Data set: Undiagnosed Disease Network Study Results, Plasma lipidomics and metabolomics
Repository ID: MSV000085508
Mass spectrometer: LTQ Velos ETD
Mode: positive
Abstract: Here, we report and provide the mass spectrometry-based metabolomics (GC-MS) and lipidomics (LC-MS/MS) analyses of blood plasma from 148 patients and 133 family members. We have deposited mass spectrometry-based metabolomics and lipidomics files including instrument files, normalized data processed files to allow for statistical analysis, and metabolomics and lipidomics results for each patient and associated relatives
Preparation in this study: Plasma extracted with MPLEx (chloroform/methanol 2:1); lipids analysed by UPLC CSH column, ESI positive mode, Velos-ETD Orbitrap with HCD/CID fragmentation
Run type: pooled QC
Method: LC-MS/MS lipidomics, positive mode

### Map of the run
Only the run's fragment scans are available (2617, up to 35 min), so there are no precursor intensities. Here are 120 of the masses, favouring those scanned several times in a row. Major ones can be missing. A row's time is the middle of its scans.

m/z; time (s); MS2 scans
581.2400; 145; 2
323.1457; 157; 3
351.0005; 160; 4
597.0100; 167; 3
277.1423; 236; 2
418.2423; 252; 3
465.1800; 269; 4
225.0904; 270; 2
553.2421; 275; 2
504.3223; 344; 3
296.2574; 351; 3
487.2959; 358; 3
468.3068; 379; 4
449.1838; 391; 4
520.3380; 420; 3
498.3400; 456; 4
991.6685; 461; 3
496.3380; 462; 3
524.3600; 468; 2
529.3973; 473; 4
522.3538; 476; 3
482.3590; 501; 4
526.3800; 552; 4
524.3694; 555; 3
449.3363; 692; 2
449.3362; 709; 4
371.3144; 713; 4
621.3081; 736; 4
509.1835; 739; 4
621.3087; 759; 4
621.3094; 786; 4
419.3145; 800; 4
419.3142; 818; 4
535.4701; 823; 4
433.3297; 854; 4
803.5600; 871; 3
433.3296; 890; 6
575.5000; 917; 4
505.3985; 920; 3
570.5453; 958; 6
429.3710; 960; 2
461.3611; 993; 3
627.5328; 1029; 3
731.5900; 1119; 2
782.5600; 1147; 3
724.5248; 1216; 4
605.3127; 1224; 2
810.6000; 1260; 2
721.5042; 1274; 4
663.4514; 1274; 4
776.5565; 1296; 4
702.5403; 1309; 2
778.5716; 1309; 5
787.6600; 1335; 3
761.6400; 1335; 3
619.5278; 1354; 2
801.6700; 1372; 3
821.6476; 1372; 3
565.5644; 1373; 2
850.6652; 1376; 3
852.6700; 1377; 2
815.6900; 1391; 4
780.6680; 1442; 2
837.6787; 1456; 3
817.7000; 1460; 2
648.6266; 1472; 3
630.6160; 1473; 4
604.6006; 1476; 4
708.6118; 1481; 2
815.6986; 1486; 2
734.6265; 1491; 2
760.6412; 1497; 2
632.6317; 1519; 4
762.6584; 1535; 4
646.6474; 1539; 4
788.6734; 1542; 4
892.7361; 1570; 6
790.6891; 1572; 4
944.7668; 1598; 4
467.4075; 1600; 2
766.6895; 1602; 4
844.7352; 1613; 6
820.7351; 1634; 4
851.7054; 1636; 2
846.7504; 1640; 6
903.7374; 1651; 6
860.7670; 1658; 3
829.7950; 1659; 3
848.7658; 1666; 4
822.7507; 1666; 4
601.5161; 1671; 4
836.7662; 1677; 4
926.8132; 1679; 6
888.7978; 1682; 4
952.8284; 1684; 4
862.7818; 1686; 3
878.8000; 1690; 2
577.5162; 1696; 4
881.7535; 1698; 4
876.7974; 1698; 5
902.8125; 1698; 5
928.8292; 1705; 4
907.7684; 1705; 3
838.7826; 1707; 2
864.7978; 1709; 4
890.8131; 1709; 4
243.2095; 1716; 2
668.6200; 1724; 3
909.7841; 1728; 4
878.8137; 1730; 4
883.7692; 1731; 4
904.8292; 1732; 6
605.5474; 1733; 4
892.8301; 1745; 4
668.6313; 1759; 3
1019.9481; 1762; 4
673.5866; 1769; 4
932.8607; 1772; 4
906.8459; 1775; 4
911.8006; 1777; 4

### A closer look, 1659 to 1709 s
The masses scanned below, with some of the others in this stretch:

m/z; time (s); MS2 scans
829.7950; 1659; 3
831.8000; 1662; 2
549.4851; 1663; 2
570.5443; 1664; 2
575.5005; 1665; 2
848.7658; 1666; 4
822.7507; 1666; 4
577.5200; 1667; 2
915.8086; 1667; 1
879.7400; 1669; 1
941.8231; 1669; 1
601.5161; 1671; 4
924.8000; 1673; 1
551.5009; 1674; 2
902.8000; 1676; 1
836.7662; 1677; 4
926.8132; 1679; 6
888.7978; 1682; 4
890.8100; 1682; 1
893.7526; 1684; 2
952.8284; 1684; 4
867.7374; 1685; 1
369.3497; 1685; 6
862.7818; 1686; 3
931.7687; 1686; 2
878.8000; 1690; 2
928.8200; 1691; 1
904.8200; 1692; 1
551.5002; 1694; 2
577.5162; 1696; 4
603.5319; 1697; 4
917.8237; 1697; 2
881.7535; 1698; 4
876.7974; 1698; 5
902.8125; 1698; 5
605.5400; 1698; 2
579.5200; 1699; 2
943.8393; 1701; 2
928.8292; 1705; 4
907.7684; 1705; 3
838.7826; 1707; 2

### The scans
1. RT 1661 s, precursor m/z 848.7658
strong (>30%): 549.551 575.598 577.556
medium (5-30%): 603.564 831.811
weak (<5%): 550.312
Ion formula probably C53H102NO6+.

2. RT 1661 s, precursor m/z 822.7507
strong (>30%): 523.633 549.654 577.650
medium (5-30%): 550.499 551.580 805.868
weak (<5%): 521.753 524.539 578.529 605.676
Ion formula C51H100NO6+; adduct and structure open. A better scan would help confirm this.

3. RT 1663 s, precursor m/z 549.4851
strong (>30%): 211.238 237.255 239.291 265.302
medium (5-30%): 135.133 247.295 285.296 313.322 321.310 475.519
Ion formula C35H65O4+; adduct and structure open. A better scan would help confirm this.

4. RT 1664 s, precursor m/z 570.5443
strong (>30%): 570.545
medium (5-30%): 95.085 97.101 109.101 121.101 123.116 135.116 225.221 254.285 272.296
Ion formula probably C35H72NO4+. A better scan would help confirm this. Confidence 0.64.
Assigned peaks: 570.545 C35H72NO4+ (precursor); 225.221 C15H29O+; 135.116 C10H15+; 123.116 C9H15+; 121.101 C9H13+; 109.101 C8H13+; 97.101 C7H13+; 95.085 C7H11+

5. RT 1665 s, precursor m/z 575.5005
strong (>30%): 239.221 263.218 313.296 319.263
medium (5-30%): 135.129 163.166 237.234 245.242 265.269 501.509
Ion formula probably C37H67O4+.

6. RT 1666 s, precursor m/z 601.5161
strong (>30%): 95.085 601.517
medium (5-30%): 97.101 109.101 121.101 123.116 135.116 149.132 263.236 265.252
Ion C39H69O4+, likely [M+H-H2O]+ of C39H70O5; structure open. Confidence 0.85.
Assigned peaks: 601.517 C39H69O4+ (precursor); 265.252 C18H33O+; 263.236 C18H31O+; 149.132 C11H17+; 135.116 C10H15+; 123.116 C9H15+; 121.101 C9H13+; 109.101 C8H13+; 97.101 C7H13+; 95.085 C7H11+

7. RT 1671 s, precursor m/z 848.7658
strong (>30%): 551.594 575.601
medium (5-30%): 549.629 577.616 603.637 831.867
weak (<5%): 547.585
Ion formula C53H102NO6+; adduct and structure open. A better scan would help confirm this.

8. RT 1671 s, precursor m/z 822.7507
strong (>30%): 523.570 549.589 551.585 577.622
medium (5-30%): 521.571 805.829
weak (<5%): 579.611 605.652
Ion formula C51H100NO6+; adduct and structure open. A better scan would help confirm this.

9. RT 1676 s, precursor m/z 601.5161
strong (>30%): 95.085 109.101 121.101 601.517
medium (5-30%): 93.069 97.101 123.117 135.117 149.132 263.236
Ion C39H69O4+, likely [M+H-H2O]+ of C39H70O5; structure open. Confidence 0.85.
Assigned peaks: 601.517 C39H69O4+ (precursor); 263.236 C18H31O+; 149.132 C11H17+; 135.117 C10H15+; 123.117 C9H15+; 121.101 C9H13+; 109.101 C8H13+; 97.101 C7H13+; 95.085 C7H11+; 93.069 C7H9+

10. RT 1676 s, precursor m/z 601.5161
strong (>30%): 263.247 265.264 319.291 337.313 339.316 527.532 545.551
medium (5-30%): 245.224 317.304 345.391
Ion formula probably C39H69O4+. A better scan would help confirm this.

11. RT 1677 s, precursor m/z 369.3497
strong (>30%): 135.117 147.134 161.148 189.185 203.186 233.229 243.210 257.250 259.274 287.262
Ion formula probably C27H45+. A better scan would help confirm this. Much of the strong signal is not assigned to this ion.

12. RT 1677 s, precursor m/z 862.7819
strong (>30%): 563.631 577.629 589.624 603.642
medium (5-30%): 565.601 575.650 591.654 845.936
Ion formula probably C54H104NO6+. A better scan would help confirm this.

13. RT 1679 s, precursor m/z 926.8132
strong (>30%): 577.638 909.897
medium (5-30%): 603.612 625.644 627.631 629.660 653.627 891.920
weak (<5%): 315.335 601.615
Ion formula C59H108NO6+; adduct and structure open. A better scan would help confirm this.

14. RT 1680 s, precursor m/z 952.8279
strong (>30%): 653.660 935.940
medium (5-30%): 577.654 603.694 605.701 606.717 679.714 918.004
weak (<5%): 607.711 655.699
Ion formula probably C61H110NO6+.

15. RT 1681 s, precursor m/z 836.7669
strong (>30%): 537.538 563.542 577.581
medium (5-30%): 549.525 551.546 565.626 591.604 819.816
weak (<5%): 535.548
Ion formula probably C52H102NO6+.

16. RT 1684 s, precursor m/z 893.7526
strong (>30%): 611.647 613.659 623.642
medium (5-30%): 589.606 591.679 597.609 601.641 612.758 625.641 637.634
Ion C56H102NaO6+, likely [M+Na]+ of C56H102O6; structure open. Confidence 0.89. Likely class: Glycerolipids. A better scan would help confirm this.
Assigned peaks: 591.679 C42H87+

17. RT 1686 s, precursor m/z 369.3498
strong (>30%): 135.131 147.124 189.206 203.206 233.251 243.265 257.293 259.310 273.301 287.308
Ion formula C27H45+; adduct and structure open. A better scan would help confirm this. Much of the strong signal is not assigned to this ion.

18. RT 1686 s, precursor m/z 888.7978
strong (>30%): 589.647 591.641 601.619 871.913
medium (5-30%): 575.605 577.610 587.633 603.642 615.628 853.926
Elutes with scan 16, and the two masses fit one molecule, C56H102O6, as [M+Na]+ there and [M+NH4]+ here. That would make the ion C56H106NO6+.

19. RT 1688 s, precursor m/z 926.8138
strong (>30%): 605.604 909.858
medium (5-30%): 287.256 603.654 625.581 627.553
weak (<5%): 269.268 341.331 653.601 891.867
Ion formula C59H108NO6+; adduct and structure open. A better scan would help confirm this.

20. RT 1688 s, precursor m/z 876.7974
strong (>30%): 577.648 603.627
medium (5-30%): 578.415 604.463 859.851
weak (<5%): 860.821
Ion formula C55H106NO6+; adduct and structure open. A better scan would help confirm this.

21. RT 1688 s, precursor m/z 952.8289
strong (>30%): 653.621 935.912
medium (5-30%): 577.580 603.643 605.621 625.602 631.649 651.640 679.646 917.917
Ion formula probably C61H110NO6+. A better scan would help confirm this.

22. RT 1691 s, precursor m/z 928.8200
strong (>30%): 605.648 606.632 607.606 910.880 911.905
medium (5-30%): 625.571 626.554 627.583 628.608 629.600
Ion formula probably C59H108NO6+. What was isolated is the M+2 isotope of that ion.

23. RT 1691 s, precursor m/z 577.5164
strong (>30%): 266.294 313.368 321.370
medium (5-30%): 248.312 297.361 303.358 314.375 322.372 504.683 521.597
Ion formula C37H69O4+; adduct and structure open. A better scan would help confirm this.

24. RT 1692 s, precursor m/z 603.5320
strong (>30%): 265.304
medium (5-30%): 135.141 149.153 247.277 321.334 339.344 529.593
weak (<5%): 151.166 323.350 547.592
Ion formula probably C39H71O4+. A better scan would help confirm this.

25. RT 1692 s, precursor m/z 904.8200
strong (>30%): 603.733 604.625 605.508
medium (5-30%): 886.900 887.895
Ion formula probably C57H108NO6+. What was isolated is the M+2 isotope of that ion.

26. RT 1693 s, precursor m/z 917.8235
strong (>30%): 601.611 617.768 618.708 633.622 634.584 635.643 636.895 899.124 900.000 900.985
Ion formula probably C57H109N2O6+. A better scan would help confirm this.

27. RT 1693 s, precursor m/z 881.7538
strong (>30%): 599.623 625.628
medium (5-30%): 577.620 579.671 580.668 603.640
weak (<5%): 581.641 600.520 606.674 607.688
Ion formula C55H102NaO6+; adduct and structure open. A better scan would help confirm this.

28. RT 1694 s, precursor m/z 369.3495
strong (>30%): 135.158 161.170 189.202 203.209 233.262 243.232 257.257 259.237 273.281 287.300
Ion formula C27H45+; adduct and structure open. A better scan would help confirm this. Much of the strong signal is not assigned to this ion.

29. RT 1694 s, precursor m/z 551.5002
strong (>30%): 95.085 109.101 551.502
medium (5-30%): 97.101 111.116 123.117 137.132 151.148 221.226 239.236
Ion formula C35H67O4+; adduct and structure open. Confidence 1.00. Likely class: Glycerolipids.
Assigned peaks: 551.502 C35H67O4+ (precursor); 239.236 C16H31O+; 221.226 C16H29+; 151.148 C11H19+; 137.132 C10H17+; 123.117 C9H15+; 111.116 C8H15+; 109.101 C8H13+; 97.101 C7H13+; 95.085 C7H11+

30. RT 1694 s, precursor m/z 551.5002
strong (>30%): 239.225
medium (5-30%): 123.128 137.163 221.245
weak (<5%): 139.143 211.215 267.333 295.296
Ion formula C35H67O4+; adduct and structure open. A better scan would help confirm this.

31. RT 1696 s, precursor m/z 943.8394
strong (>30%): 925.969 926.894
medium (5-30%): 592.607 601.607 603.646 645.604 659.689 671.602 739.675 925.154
Ion formula probably C59H111N2O6+. This ion alone may not settle the call.

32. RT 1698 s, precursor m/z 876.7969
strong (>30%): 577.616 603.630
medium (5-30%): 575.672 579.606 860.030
Ion formula probably C55H106NO6+. A better scan would help confirm this.

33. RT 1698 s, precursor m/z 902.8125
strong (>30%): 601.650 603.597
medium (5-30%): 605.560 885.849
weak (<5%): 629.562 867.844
Ion formula probably C57H108NO6+. A better scan would help confirm this.

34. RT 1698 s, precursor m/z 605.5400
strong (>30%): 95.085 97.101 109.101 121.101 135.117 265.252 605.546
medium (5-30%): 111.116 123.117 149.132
By mass alone: 149.132 C11H17+, 135.117 C10H15+, 123.117 C9H15+, 121.101 C9H13+, 111.116 C8H15+, 109.101 C8H13+, 97.101 C7H13+, 95.085 C7H11+.

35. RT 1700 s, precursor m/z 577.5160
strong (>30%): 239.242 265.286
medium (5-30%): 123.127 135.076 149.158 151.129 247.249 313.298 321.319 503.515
Ion formula C37H69O4+; adduct and structure open. A better scan would help confirm this.

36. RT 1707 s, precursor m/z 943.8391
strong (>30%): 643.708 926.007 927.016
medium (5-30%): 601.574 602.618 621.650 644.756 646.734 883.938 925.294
Ion formula probably C59H111N2O6+. This ion alone may not settle the call.

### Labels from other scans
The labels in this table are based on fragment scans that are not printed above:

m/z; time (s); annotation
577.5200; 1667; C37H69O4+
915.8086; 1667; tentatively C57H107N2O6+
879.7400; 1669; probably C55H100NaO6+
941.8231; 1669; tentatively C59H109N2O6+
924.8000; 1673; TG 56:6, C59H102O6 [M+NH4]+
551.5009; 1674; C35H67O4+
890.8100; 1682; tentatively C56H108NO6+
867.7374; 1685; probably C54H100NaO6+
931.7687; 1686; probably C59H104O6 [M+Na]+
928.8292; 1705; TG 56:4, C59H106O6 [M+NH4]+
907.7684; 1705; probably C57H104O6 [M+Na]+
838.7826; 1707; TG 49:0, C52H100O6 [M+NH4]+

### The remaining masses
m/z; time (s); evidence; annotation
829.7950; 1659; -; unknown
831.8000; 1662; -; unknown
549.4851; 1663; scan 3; probably C35H65O4+
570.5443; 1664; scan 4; tentatively C35H72NO4+
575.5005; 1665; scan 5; tentatively C37H67O4+
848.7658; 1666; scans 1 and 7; tentatively C53H102NO6+
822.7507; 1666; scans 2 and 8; probably C51H100NO6+
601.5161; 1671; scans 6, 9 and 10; probably C39H70O5 [M+H-H2O]+
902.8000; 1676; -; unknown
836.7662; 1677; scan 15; tentatively C52H102NO6+
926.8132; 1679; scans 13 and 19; probably C59H108NO6+
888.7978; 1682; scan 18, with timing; probably [M+NH4]+ of the molecule that gives 893.7526 (C56H102O6)
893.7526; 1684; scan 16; probably C56H102O6 [M+Na]+
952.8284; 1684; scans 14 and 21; tentatively C61H110NO6+
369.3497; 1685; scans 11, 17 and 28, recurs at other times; tentatively C27H45+ (the spectrum may be mixed) (perhaps background, or a peak's tail)
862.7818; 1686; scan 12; tentatively C54H104NO6+
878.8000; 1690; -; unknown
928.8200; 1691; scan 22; perhaps an isotope peak of C59H108NO6+
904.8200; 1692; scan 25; perhaps an isotope peak of C57H108NO6+
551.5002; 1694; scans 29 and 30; C35H67O4+
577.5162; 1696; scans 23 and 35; probably C37H69O4+
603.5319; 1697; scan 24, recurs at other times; tentatively C39H71O4+ (perhaps background, or a peak's tail)
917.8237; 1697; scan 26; tentatively C57H109N2O6+
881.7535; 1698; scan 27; probably C55H102NaO6+
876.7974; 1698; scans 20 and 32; probably C55H106NO6+
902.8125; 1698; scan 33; tentatively C57H108NO6+
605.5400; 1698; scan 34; unknown
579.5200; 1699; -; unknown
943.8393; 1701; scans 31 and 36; tentatively C59H111N2O6+

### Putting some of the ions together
- At 1684 s, 2 masses probably come from one molecule, C56H102O6: 893.7526 [M+Na]+ and 888.7978 [M+NH4]+.